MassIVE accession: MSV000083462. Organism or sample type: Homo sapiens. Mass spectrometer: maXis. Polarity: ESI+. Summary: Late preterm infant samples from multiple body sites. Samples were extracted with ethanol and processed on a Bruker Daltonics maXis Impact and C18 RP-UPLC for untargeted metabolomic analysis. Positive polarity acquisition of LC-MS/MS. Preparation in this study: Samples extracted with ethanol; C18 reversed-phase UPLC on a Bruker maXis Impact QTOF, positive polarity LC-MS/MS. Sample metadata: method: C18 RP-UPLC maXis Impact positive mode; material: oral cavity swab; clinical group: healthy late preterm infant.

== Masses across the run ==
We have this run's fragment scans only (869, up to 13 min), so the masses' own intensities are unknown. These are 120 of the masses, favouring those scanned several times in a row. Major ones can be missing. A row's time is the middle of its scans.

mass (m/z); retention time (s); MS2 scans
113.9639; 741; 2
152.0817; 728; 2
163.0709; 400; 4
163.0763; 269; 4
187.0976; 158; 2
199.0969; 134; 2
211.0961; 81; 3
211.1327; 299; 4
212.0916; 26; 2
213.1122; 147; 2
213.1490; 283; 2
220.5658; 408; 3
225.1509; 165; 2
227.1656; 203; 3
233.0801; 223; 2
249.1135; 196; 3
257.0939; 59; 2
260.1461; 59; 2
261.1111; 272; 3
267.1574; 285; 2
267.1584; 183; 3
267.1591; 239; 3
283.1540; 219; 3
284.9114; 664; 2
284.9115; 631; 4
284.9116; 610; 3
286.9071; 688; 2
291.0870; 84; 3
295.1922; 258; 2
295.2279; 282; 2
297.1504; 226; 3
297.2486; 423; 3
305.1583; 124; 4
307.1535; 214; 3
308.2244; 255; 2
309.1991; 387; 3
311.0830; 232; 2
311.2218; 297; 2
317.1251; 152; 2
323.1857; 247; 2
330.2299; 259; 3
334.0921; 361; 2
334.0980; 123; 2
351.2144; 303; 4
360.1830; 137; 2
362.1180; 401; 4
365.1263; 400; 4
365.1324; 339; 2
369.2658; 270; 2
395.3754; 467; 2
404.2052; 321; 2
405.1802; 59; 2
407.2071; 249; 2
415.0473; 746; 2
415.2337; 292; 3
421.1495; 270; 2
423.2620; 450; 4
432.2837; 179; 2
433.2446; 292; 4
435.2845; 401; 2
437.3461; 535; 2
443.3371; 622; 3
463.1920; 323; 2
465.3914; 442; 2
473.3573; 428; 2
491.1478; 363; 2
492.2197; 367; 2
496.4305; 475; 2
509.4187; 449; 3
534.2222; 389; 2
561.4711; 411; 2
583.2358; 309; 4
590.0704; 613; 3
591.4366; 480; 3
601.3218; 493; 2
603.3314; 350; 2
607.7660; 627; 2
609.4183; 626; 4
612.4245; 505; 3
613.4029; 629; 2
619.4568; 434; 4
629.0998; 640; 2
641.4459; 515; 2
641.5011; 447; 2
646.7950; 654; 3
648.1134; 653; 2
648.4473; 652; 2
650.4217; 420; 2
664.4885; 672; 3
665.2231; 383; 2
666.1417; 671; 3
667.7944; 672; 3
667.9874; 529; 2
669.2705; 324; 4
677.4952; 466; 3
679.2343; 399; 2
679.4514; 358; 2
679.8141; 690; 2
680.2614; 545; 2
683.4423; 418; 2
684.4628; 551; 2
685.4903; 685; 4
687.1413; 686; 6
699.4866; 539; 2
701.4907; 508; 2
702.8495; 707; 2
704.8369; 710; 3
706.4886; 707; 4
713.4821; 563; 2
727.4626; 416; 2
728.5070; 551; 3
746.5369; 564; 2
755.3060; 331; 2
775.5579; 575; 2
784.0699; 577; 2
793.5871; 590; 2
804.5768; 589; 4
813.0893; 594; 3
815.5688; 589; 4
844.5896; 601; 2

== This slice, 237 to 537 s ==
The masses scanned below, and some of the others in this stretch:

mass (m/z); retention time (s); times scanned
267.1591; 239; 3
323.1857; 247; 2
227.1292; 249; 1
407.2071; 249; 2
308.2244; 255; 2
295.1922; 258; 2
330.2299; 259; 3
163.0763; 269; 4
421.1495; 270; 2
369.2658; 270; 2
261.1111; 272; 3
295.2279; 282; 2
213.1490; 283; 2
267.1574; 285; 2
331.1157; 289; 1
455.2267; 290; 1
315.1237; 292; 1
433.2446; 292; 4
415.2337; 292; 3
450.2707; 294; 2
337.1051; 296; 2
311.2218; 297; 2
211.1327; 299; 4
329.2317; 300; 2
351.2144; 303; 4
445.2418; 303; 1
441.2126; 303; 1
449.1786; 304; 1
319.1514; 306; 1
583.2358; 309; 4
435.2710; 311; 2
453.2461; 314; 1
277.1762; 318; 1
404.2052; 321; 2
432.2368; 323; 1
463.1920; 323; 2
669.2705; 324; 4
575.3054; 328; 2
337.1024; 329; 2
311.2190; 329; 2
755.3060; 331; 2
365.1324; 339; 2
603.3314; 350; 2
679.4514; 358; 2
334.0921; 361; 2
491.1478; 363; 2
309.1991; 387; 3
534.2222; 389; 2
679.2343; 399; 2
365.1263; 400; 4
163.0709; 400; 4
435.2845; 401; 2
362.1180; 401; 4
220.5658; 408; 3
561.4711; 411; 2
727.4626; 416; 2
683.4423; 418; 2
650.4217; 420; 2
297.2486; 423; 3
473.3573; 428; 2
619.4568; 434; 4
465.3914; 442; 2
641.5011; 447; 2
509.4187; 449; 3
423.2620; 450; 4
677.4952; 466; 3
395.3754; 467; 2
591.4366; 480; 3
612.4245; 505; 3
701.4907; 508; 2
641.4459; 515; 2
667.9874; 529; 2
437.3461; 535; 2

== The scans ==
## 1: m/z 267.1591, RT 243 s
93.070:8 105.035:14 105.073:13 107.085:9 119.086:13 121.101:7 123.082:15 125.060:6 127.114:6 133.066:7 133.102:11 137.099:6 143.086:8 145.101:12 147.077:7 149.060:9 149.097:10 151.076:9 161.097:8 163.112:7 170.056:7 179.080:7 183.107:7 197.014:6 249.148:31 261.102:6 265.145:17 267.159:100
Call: The ion is C15H23O4+.

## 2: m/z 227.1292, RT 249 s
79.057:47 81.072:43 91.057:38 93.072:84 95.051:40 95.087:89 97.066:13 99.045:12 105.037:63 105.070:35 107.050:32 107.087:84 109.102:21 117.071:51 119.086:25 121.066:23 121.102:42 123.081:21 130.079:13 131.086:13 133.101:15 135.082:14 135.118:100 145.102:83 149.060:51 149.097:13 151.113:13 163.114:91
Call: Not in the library, but it fragments like Dihydroactinidiolide (CC1(C)CCCC2(C)OC(=O)C=C12) offset by +46.0055 = +CH2O2. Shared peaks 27, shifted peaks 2. Ion C12H19O4+, neutral C12H18O4. The link is tentative.

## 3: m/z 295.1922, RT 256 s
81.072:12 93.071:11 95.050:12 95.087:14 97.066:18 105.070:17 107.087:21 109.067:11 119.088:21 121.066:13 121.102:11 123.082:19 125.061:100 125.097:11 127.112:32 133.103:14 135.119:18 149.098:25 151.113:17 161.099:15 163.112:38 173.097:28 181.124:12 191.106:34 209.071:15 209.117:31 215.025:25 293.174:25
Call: The ion is C17H27O4+.

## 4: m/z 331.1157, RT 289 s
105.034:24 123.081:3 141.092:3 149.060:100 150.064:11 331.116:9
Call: Likely formula C16H20O6 ([M+Na]+, ion C16H20NaO6+).
Ranked candidates for C16H20O6 [M+Na]+: 2-[2-(2-prop-2-enoyloxyethoxy)ethoxy]ethyl benzoate, C=CC(=O)OCCOCCOCCOC(=O)c1ccccc1, p=0.09; CCOC(=O)CC1(C2(c3ccccc3)OCCO2)OCCO1, p=0.08; none of these, p=0.83

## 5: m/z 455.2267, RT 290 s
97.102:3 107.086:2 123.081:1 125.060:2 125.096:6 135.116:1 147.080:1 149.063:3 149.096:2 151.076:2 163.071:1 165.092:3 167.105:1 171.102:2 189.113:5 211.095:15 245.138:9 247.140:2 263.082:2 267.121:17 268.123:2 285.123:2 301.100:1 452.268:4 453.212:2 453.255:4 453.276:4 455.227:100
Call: Ion formula probably C21H36NaO9+.

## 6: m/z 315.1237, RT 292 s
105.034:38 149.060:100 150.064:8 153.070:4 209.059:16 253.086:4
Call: [M+H]+ of C18H18O5; best candidate, uncertain: Diethylene glycol dibenzoate, O=C(OCCOCCOC(=O)c1ccccc1)c1ccccc1. Likely class: Benzene and substituted derivatives.
Ranked candidates for C18H18O5 [M+H]+: Diethylene glycol dibenzoate, O=C(OCCOCCOC(=O)c1ccccc1)c1ccccc1, p=0.52; O=C(OCCOCCO)c1ccc(C(=O)c2ccccc2)cc1 (in silico), p=0.08; none of these, p=0.40

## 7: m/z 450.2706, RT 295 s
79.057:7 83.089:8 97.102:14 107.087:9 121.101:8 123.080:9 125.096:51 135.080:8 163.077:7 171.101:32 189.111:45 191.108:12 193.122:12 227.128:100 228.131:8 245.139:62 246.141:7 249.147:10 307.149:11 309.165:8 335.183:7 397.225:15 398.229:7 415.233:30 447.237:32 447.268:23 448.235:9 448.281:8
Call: Ion formula probably C21H40NO9+.

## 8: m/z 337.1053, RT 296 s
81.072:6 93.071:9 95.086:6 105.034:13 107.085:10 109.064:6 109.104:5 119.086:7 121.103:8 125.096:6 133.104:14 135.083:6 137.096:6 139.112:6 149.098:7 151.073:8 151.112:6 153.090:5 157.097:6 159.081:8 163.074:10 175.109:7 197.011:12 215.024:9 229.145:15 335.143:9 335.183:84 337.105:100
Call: Ion formula probably C18H18NaO5+. A better scan would help confirm this.

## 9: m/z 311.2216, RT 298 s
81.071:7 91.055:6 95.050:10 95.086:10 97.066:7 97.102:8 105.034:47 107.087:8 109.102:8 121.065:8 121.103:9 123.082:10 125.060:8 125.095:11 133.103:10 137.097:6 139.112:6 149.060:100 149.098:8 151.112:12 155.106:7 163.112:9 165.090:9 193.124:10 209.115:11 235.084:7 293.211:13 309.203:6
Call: Likely formula C18H30O4 ([M+H]+, ion C18H31O4+).

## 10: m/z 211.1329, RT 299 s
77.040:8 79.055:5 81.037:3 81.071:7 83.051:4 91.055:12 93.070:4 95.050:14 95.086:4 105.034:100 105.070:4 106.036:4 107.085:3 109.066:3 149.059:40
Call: Likely formula C12H18O3 ([M+H]+, ion C12H19O3+).

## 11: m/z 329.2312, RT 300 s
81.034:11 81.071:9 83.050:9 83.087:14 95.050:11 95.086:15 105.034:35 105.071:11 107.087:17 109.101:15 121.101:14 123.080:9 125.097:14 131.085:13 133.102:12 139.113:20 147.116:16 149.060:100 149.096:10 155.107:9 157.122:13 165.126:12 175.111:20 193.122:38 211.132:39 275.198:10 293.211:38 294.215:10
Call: Tentatively the lipid FA 18:2;O3 (C18H32O5, [M+H]+).

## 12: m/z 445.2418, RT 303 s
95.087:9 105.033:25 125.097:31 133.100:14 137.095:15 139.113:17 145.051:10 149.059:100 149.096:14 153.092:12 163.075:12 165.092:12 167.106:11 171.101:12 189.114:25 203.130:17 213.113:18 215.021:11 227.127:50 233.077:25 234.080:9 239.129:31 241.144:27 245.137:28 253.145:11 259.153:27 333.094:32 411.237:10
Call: Small ions: 95.087 C7H11+.

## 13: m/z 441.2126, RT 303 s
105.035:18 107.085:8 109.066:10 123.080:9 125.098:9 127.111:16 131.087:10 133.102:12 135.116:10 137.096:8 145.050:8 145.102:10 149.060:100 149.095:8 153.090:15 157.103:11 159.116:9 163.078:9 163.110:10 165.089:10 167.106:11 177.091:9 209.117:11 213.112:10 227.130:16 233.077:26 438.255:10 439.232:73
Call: Small ions: 125.098 C8H13O+.

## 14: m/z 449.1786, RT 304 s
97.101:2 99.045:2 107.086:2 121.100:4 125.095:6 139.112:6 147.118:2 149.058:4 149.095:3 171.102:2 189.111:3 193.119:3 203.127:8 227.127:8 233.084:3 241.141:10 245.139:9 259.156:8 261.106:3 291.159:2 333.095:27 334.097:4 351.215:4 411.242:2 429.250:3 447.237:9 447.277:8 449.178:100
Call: Ion formula probably C21H30NaO9+. A better scan would help confirm this.

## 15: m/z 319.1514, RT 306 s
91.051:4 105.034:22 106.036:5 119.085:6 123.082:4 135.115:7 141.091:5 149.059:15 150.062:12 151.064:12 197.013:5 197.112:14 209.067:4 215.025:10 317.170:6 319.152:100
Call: Likely formula C16H24O5 ([M+Na]+, ion C16H24NaO5+).

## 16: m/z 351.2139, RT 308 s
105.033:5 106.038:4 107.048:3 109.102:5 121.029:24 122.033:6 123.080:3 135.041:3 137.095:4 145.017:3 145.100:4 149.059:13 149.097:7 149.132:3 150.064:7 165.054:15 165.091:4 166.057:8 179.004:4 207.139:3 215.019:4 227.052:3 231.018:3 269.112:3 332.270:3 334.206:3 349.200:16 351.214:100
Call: Comes out with scan 11, and together they fit one molecule, C18H32O5, as [M+H]+ there and [M+Na]+ here. Going by this scan only: Ion formula probably C20H31O5+. A better scan would help confirm this.

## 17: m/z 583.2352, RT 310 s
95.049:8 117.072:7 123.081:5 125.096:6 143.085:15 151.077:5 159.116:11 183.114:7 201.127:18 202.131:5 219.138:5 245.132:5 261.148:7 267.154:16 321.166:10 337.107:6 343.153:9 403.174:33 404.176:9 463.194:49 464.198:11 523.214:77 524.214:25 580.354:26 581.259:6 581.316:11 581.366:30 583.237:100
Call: Ion formula probably C26H40NaO13+.

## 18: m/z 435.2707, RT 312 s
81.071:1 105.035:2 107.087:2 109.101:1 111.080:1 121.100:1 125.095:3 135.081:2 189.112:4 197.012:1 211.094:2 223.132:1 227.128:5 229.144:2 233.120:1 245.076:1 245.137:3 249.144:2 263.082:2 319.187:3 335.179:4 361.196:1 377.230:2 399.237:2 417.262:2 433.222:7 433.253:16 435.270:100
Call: Ion formula probably C23H40NaO6+. Another ion of the same compound would help confirm this.

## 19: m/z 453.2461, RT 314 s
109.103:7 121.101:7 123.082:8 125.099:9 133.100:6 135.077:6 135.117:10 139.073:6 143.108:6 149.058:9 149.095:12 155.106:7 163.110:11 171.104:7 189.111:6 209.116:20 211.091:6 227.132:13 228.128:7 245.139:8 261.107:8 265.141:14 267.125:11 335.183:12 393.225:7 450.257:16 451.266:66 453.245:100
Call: Precursor loses C2H4O2 to 393.225. Small ions: 109.103 C8H13+.

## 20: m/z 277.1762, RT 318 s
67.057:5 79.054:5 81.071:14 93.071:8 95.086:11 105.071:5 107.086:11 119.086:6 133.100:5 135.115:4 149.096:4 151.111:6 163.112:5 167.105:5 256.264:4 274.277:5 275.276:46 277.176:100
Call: The ion is C15H26NaO3+. A better scan would help confirm this.

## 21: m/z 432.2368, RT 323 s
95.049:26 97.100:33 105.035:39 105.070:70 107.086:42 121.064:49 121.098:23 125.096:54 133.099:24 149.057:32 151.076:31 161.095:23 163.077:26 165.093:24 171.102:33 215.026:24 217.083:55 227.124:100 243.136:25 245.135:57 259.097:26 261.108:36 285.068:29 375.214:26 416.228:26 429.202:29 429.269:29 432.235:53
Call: The ion is C24H34NO6+. A better scan would help confirm this.

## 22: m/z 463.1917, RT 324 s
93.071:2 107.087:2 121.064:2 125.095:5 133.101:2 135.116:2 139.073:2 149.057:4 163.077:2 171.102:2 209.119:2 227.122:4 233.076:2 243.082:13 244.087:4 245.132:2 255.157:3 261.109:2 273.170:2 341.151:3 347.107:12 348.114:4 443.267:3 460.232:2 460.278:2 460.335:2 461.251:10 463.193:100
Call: Ion formula probably C22H32NaO9+. A better scan would help confirm this.

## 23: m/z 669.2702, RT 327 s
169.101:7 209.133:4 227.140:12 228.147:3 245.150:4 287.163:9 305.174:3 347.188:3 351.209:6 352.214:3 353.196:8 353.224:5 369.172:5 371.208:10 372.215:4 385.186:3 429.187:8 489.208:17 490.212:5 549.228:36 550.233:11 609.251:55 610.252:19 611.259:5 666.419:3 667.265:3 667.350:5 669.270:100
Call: Likely formula C30H46O15 ([M+Na]+, ion C30H46NaO15+). A better scan would help confirm this.

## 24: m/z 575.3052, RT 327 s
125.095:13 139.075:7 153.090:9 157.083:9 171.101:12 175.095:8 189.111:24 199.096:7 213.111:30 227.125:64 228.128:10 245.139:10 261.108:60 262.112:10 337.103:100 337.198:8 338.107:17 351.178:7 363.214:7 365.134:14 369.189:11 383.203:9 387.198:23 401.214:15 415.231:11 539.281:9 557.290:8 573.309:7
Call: Ion formula probably C28H47O12+. A better scan would help confirm this. Much of the strong signal is not assigned to this ion.

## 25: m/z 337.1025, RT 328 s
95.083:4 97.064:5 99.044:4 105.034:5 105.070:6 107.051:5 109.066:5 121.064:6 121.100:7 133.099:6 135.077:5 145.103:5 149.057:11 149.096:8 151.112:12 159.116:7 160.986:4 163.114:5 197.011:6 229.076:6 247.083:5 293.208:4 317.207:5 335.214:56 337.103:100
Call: Ion formula probably C18H18NaO5+. A better scan would help confirm this.

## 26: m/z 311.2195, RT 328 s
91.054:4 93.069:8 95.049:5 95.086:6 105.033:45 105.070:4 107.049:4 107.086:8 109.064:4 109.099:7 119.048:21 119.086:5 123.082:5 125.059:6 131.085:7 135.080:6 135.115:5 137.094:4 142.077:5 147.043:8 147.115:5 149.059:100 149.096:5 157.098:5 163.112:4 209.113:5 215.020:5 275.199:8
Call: The ion is C18H31O4+. A better scan would help confirm this.

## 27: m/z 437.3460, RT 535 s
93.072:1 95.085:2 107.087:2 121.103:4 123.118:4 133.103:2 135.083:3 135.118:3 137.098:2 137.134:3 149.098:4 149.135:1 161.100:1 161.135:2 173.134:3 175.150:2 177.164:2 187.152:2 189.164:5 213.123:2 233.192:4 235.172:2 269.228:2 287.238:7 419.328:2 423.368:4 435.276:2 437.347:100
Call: The ion is C30H45O2+. Likely class: Prenol lipids.
Ranked candidates for C30H44O2 [M+H]+: CC1CCC2(C)CCC3(C)C(=CC(=O)C4C5(C)C=CC(=O)C(C)(C)C5CCC43C)C2C1C (in silico), p=0.06; CC1(C)CCC2(C)CCC3(C)C(=CC(=O)C4C5(C)C=CC(=O)C(C)(C)C5CCC43C)C2C1 (in silico), p=0.05; none of these, p=0.89

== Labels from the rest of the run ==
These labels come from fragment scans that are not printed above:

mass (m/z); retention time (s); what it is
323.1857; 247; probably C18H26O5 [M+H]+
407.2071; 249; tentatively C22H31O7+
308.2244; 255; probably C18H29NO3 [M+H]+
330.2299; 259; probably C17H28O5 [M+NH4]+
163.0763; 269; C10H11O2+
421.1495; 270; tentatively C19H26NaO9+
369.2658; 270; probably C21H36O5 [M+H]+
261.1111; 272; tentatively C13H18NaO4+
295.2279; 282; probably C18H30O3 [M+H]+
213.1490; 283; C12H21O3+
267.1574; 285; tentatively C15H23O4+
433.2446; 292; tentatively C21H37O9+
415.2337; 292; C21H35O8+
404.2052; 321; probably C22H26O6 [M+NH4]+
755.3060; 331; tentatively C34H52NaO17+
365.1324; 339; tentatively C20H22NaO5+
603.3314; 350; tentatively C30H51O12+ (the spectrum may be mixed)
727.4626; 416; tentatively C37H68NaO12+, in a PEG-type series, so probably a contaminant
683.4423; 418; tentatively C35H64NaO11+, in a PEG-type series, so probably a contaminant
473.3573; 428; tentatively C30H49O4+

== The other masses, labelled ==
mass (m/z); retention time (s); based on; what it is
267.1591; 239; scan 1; C15H23O4+
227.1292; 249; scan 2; C12H19O4+
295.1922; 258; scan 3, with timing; probably [M+H-H2O]+ of the molecule that gives 330.2299 (C17H28O5)
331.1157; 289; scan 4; probably C16H20O6 [M+Na]+
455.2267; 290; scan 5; tentatively C21H36NaO9+
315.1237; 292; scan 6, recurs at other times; tentatively Diethylene glycol dibenzoate, C18H18O5 [M+H]+, usually a lab contaminant (perhaps background, or a peak's tail)
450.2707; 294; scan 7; tentatively C21H40NO9+
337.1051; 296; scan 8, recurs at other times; tentatively C18H18NaO5+ (perhaps background, or a peak's tail)
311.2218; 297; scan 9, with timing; probably [M+H-H2O]+ of the molecule that gives 329.2317 (tentatively FA 18:2;O3)
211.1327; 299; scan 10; probably C12H18O3 [M+H]+
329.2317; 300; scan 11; tentatively FA 18:2;O3, C18H32O5 [M+H]+
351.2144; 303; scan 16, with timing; tentatively C20H31O5+, though it may just be [M+Na]+ of the molecule that gives 329.2317 (tentatively FA 18:2;O3)
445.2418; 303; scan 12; unassigned
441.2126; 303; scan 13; unassigned
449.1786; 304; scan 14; tentatively C21H30NaO9+
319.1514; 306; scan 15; probably C16H24O5 [M+Na]+
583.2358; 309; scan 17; tentatively C26H40NaO13+
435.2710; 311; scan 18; tentatively C23H40NaO6+
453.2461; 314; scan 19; unassigned
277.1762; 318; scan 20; probably C15H26NaO3+
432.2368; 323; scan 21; probably C24H34NO6+
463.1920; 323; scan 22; tentatively C22H32NaO9+
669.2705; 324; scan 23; probably C30H46O15 [M+Na]+
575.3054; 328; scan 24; tentatively C28H47O12+ (the spectrum may be mixed)
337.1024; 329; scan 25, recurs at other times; tentatively C18H18NaO5+ (perhaps background, or a peak's tail)
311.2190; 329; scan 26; probably C18H31O4+
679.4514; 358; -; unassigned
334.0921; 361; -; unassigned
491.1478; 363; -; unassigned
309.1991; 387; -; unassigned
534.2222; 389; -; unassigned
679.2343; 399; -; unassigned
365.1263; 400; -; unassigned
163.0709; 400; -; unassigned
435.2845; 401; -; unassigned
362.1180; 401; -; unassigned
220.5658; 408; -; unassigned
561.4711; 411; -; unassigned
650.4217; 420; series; probably a PEG-type polymer or detergent, in a series with steps of C2H4O
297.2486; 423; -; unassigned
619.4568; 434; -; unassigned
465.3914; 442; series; probably a PEG-type polymer or detergent, in a series with steps of C2H4O
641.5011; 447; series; probably a PEG-type polymer or detergent, in a series with steps of C2H4O
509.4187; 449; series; probably a PEG-type polymer or detergent, in a series with steps of C2H4O
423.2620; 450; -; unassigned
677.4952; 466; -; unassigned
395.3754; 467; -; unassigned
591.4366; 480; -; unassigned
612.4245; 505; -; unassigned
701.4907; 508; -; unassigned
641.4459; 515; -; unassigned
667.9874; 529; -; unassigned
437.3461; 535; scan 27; C30H45O2+

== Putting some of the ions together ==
- At 259 s, 2 masses probably come from one molecule, C17H28O5: 330.2299 [M+NH4]+ and 295.1922 [M+H-H2O]+.
- At 300 s, 2 masses probably come from one molecule, tentatively FA 18:2;O3 (C18H32O5): 329.2317 [M+H]+ and 311.2218 [M+H-H2O]+.